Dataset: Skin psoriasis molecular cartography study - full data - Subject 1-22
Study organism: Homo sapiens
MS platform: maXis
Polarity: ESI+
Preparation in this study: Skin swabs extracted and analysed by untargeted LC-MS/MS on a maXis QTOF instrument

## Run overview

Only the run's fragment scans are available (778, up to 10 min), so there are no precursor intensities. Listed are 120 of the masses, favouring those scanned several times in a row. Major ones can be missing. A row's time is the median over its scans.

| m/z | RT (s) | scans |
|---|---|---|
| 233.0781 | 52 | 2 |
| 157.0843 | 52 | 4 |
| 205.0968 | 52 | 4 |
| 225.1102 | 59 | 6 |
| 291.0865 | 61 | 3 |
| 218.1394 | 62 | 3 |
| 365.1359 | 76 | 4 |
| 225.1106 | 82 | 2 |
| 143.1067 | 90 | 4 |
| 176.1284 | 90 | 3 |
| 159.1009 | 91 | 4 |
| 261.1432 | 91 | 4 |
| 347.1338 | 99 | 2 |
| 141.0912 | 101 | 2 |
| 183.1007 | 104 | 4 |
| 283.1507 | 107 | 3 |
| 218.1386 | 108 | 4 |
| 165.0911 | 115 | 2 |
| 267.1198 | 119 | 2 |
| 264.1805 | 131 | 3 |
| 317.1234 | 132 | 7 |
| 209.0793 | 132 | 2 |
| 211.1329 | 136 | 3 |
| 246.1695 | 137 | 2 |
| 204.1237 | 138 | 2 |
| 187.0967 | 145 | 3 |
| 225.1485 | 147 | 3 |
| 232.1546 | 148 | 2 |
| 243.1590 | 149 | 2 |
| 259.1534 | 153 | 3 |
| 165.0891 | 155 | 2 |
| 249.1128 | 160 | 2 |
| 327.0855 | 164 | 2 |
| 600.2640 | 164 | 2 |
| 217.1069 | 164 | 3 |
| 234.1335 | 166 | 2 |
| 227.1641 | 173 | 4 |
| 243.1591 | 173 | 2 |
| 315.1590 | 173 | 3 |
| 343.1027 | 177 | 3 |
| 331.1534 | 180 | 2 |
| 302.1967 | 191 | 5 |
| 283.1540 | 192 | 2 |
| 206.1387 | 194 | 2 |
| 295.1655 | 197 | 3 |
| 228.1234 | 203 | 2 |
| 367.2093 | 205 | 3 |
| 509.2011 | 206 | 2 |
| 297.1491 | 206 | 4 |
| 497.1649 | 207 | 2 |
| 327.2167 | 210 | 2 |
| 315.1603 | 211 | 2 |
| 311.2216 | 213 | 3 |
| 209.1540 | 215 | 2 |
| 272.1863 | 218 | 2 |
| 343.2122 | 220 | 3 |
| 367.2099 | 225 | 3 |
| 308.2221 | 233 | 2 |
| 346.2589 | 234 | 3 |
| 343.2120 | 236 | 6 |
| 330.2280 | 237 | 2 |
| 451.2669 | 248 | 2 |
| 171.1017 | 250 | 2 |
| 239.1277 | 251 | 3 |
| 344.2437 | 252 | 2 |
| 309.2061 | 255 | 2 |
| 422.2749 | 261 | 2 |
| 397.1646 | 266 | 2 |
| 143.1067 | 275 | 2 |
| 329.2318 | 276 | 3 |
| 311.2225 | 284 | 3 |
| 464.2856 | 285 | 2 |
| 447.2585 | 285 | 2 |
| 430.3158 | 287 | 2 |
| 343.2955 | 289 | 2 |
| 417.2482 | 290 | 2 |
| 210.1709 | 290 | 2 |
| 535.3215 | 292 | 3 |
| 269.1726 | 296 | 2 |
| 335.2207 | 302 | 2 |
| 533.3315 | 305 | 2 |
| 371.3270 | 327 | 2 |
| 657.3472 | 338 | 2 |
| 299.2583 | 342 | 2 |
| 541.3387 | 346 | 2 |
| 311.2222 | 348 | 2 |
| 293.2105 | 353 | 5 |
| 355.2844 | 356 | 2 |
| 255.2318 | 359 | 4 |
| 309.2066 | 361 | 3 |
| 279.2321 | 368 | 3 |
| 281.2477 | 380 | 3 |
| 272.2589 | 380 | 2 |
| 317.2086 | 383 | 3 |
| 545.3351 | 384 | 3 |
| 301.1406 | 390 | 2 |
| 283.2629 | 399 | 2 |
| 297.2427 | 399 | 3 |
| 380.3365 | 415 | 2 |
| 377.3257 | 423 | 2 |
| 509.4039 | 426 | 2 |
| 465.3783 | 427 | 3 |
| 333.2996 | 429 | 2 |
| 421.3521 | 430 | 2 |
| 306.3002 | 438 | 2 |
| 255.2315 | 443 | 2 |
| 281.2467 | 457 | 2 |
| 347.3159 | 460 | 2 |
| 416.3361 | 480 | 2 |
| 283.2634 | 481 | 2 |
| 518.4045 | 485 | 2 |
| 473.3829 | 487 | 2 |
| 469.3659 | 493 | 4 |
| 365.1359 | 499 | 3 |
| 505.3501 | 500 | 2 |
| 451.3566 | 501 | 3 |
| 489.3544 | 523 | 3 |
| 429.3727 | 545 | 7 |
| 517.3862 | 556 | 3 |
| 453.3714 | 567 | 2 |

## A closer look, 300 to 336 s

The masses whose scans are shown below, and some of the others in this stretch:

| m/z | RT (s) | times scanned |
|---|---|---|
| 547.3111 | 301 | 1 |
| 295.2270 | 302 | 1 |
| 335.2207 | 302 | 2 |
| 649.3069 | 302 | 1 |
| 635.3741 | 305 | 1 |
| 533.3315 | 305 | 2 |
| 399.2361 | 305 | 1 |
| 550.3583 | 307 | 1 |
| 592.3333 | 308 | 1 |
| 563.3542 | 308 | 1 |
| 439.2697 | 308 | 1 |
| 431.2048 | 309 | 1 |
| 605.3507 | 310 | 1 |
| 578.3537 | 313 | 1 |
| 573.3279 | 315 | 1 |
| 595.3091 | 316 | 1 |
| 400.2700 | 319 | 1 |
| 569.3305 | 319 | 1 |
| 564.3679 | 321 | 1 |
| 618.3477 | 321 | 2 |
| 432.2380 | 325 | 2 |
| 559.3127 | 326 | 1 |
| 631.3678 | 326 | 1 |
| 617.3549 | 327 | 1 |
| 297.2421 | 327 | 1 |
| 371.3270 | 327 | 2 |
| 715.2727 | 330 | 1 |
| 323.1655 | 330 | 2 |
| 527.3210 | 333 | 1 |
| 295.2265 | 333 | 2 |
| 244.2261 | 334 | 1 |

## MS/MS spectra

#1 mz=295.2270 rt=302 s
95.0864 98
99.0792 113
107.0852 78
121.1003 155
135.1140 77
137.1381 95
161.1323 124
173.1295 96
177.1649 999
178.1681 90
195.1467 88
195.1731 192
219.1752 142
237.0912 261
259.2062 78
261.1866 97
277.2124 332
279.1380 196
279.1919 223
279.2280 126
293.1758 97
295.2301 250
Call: Ion formula C18H31O3+; adduct and structure open. Confidence 0.95.
Peaks:
261.1866 C17H25O2+
259.2062 C18H27O+ (2 H2O lost)
219.1752 C15H23O+ (C3H8O2 lost)
195.1731 C13H23O+
177.1649 C13H21+
161.1323 C12H17+
121.1003 C9H13+
107.0852 C8H11+
99.0792 C6H11O+
95.0864 C7H11+
Ranked candidates for C18H30O3 [M+H]+:
CC=C(C)C(=O)OC(C)CCC1=C(C)CC(O)CC1(C)C (in silico) 5%
something else 95%

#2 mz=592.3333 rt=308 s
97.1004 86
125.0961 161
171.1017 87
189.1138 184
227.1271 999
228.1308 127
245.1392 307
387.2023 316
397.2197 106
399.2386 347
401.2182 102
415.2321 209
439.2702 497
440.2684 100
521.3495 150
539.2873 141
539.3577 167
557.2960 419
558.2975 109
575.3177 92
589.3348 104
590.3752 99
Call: Best ion formula, uncertain: C28H50NO12+.
Peaks:
557.2960 C28H45O11+ (H2O + NH3 lost)
539.2873 C28H43O10+ (2 H2O + NH3 lost)
439.2702 C24H39O7+
415.2321 C21H35O8+
401.2182 C20H33O8+
399.2386 C21H35O7+
397.2197 C21H33O7+
387.2023 C19H31O8+
245.1392 C12H21O5+
227.1271 C12H19O4+
189.1138 C12H15NO+•
171.1017 C9H15O3+
125.0961 C8H13O+
97.1004 C7H13+

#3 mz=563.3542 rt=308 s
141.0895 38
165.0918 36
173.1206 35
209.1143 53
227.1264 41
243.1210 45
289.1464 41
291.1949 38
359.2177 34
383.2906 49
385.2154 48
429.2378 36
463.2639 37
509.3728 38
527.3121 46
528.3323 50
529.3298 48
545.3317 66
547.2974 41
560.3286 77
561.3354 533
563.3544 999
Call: Best ion formula, uncertain: C30H52NaO8+.

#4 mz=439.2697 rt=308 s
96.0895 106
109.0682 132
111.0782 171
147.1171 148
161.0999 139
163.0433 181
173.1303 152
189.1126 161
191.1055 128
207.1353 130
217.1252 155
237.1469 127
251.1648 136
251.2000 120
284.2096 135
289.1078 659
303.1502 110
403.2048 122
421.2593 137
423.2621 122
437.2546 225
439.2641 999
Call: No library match. No formula scored well. Mass differences fit H2O to 421.2593. Fragments with one fitting formula: 147.1171 C11H15+.

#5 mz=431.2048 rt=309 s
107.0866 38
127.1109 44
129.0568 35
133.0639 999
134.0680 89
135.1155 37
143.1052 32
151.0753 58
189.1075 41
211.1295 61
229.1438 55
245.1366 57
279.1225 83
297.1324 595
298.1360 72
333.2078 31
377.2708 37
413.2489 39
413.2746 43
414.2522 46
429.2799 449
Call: Best ion formula, uncertain: C24H31O7+. Confidence 0.67.
Peaks:
297.1324 C15H21O6+
279.1225 C15H19O5+
245.1366 C12H21O5+
229.1438 C12H21O4+
151.0753 C9H11O2+
133.0639 C9H9O+
127.1109 C8H15O+

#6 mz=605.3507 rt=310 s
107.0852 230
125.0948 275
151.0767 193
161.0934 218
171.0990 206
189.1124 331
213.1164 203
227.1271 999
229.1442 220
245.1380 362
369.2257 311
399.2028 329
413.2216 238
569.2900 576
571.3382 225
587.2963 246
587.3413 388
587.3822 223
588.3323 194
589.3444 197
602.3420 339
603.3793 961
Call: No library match. No formula scored well. Mass differences fit H2O to 587.3413. Fragments with one fitting formula: 107.0852 C8H11+.

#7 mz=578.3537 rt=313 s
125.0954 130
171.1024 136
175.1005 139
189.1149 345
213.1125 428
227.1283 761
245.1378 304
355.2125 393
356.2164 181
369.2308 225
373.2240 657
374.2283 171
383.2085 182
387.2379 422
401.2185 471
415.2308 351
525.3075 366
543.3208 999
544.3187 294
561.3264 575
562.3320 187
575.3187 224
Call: Ion formula C28H52NO11+; adduct and structure open. Confidence 0.93.
Peaks:
561.3264 C28H49O11+ (NH3 lost)
525.3075 C28H45O9+ (2 H2O + NH3 lost)
415.2308 C21H35O8+
401.2185 C20H33O8+
387.2379 C20H35O7+
373.2240 C19H33O7+
355.2125 C19H31O6+
245.1378 C12H21O5+
227.1283 C12H19O4+
213.1125 C11H17O4+
189.1149 C12H15NO+•
171.1024 C9H15O3+
125.0954 C8H13O+

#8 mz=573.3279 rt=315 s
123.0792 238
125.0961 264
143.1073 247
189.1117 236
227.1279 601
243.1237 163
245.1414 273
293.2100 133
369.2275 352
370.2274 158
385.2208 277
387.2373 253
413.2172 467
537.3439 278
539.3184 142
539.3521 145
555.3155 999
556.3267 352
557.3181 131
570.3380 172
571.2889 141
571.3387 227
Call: Best ion formula, uncertain: C29H49O11+. Another ion of the same compound would help confirm this. Confidence 0.59.
Peaks:
556.3267 C29H48O10+•
555.3155 C29H47O10+ (H2O lost)
413.2172 C21H33O8+
387.2373 C20H35O7+
385.2208 C20H33O7+
369.2275 C20H33O6+
293.2100 C18H29O3+
243.1237 C12H19O5+
227.1279 C12H19O4+
189.1117 C9H17O4+
143.1073 C8H15O2+
125.0961 C8H13O+
123.0792 C8H11O+

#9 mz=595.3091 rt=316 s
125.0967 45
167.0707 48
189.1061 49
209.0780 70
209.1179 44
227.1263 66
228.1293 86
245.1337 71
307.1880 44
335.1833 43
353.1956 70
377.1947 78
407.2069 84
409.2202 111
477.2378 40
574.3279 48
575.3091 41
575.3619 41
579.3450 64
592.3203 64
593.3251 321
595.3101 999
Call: Best ion formula, uncertain: C29H48NaO11+. Another ion of the same compound would help confirm this.

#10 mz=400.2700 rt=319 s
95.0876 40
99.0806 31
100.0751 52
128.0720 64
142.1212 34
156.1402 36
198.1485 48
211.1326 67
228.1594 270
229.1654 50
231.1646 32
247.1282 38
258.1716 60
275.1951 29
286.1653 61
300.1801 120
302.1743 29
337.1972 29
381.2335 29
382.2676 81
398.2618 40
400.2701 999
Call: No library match. No formula scored well.

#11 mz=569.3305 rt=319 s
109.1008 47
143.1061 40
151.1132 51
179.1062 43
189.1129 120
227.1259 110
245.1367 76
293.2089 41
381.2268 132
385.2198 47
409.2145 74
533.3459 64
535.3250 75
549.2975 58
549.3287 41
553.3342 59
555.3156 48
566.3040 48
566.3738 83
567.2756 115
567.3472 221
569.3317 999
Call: Best ion formula, uncertain: C28H50NaO10+. Another ion of the same compound would help confirm this.

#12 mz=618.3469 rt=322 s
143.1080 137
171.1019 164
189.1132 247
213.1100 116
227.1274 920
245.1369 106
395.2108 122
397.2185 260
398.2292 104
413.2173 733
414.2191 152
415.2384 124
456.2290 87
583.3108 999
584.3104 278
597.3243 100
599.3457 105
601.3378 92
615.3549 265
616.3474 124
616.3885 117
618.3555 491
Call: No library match. No formula scored well. Mass differences fit H2O + NH3 to 583.3108.

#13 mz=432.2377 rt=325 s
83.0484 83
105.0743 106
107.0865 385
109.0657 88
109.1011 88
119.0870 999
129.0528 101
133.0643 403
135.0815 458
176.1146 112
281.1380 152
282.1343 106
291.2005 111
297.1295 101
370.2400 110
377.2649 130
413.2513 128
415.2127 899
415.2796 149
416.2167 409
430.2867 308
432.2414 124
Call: Best ion formula, uncertain: C24H34NO6+. Confidence 0.84.
Peaks:
432.2414 C24H34NO6+ (precursor)
415.2127 C24H31O6+ (NH3 lost)
370.2400 C23H32NO3+ (CH2O3 lost)
282.1343 C14H20NO5+
281.1380 C15H21O5+
135.0815 C9H11O+
133.0643 C9H9O+
109.1011 C8H13+
109.0657 C7H9O+
107.0865 C8H11+
83.0484 C5H7O+

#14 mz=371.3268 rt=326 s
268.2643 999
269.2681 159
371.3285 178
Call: Best ion formula, uncertain: C21H43N2O3+. Confidence 0.77.
Peaks:
371.3285 C21H43N2O3+ (precursor)
268.2643 C17H34NO+

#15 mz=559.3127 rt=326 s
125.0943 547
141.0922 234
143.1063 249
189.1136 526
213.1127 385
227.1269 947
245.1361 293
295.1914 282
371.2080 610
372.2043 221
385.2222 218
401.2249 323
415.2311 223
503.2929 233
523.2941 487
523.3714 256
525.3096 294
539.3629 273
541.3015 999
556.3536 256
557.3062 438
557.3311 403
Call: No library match. Tentative formulas, best first: C32H44N2NaO5+, score 0.13; C29H43N4O7+, score 0.12. Mass differences fit H2O to 541.3015, 2 H2O to 523.2941.

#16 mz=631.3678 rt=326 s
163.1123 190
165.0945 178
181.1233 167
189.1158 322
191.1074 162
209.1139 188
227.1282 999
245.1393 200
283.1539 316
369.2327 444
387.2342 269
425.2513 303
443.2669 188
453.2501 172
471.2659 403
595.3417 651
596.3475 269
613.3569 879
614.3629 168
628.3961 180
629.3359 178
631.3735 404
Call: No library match. No formula scored well. Mass differences fit H2O to 613.3569. Fragments with one fitting formula: 163.1123 C11H15O+.

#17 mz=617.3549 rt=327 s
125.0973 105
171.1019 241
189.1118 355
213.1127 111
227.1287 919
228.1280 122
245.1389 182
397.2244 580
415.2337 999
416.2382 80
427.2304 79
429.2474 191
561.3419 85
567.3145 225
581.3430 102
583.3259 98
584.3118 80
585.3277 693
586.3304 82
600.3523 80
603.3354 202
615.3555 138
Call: Best ion formula, uncertain: C31H53O12+. This scan alone may not settle the call. Confidence 0.71.
Peaks:
603.3354 C30H51O12+ (CH2 lost)
585.3277 C30H49O11+ (CH4O lost)
567.3145 C30H47O10+
429.2474 C22H37O8+
427.2304 C22H35O8+
415.2337 C21H35O8+
397.2244 C21H33O7+
245.1389 C12H21O5+
227.1287 C12H19O4+
213.1127 C11H17O4+
189.1118 C9H17O4+
171.1019 C9H15O3+

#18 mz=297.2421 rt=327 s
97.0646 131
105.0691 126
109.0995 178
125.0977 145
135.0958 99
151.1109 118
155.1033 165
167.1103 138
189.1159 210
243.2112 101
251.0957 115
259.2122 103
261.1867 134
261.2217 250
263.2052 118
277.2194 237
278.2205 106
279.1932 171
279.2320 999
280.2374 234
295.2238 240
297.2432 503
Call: Ion formula C18H33O3+; adduct and structure open.

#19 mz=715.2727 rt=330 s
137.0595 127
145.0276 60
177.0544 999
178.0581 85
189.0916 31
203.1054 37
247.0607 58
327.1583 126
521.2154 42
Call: [M+H]+ of C40H42O12, probably COc1cc(C=CC(=O)OCC(Cc2ccc(O)c(OC)c2)C(COC(=O)C=Cc2ccc(O)c(OC)c2)Cc2ccc(O)c(OC)c2)ccc1O. Confidence 0.73. Class: Dibenzylbutane lignans.
Peaks:
521.2154 C30H33O8+
327.1583 C20H23O4+
247.0607 C13H11O5+
177.0544 C10H9O3+ feruloyl acylium
145.0276 C9H5O2+
137.0595 C8H9O2+
Ranked candidates for C40H42O12 [M+H]+:
COc1cc(C=CC(=O)OCC(Cc2ccc(O)c(OC)c2)C(COC(=O)C=Cc2ccc(O)c(OC)c2)Cc2ccc(O)c(OC)c2)ccc1O 73%
COc1ccc(C=CC(=O)OCC(Cc2ccc(O)c(OC)c2)C(COC(=O)C=Cc2ccc(O)c(OC)c2)Cc2ccc(O)c(OC)c2)cc1O 4%
something else 23%

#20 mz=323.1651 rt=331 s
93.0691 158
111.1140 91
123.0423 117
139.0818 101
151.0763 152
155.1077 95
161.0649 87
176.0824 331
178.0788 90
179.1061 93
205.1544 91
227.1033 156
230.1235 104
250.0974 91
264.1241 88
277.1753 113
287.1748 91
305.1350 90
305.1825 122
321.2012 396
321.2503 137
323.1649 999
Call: Best ion formula, uncertain: C21H23O3+. This scan alone may not settle the call.

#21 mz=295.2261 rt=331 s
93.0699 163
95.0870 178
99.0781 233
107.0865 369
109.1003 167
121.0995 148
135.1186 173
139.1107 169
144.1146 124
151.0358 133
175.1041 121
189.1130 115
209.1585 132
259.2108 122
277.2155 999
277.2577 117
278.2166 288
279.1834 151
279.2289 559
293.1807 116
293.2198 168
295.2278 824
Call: Ion formula C18H31O3+; adduct and structure open.

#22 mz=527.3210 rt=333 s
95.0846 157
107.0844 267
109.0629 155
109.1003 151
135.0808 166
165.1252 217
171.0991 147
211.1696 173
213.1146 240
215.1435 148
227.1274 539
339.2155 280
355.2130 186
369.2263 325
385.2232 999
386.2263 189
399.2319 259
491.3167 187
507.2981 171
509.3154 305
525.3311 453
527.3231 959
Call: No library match. No formula scored well.

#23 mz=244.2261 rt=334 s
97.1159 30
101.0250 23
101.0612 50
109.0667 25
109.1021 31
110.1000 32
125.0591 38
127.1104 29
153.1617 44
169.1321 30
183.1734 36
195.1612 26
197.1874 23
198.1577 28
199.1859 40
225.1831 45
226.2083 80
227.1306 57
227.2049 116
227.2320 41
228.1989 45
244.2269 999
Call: Best ion formula, uncertain: C14H30NO2+.

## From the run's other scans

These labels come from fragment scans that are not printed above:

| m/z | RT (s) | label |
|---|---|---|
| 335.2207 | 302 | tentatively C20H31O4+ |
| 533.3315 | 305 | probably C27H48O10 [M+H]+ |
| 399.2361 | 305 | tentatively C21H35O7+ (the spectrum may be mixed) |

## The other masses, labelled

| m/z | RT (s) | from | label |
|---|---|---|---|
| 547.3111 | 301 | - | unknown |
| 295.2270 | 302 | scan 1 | C18H31O3+ |
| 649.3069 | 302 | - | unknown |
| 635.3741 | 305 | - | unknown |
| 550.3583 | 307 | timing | probably [M+NH4]+ of the molecule that gives 533.3315 (C27H48O10) |
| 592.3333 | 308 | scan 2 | tentatively C28H50NO12+ |
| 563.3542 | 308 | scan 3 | tentatively C30H52NaO8+ |
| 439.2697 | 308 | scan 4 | unknown |
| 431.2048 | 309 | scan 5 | tentatively C24H31O7+ |
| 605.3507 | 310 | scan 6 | unknown |
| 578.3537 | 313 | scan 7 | C28H52NO11+ |
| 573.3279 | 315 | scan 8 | tentatively C29H49O11+ |
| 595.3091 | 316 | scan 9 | tentatively C29H48NaO11+ |
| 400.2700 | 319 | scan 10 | unknown |
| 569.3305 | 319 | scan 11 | tentatively C28H50NaO10+ |
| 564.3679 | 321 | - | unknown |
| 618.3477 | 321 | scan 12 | unknown |
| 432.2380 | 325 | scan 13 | tentatively C24H34NO6+ |
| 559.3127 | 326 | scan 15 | unknown |
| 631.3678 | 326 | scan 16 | unknown |
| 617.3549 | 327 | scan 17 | tentatively C31H53O12+ |
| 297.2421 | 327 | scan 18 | probably C18H33O3+ |
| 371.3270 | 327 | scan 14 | tentatively C21H43N2O3+ |
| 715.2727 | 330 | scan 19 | likely COc1cc(C=CC(=O)OCC(Cc2ccc(O)c(OC)c2)C(COC(=O)C=Cc2ccc(O)c(OC)c2)Cc2ccc(O)c(OC)c2)ccc1O, C40H42O12 [M+H]+ |
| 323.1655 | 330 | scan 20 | tentatively C21H23O3+ |
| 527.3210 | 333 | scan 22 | unknown |
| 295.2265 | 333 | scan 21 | probably C18H31O3+ |
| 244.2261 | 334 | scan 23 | tentatively C14H30NO2+ |

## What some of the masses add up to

- At 305 s, 2 masses probably come from one molecule, C27H48O10: 533.3315 [M+H]+ and 550.3583 [M+NH4]+.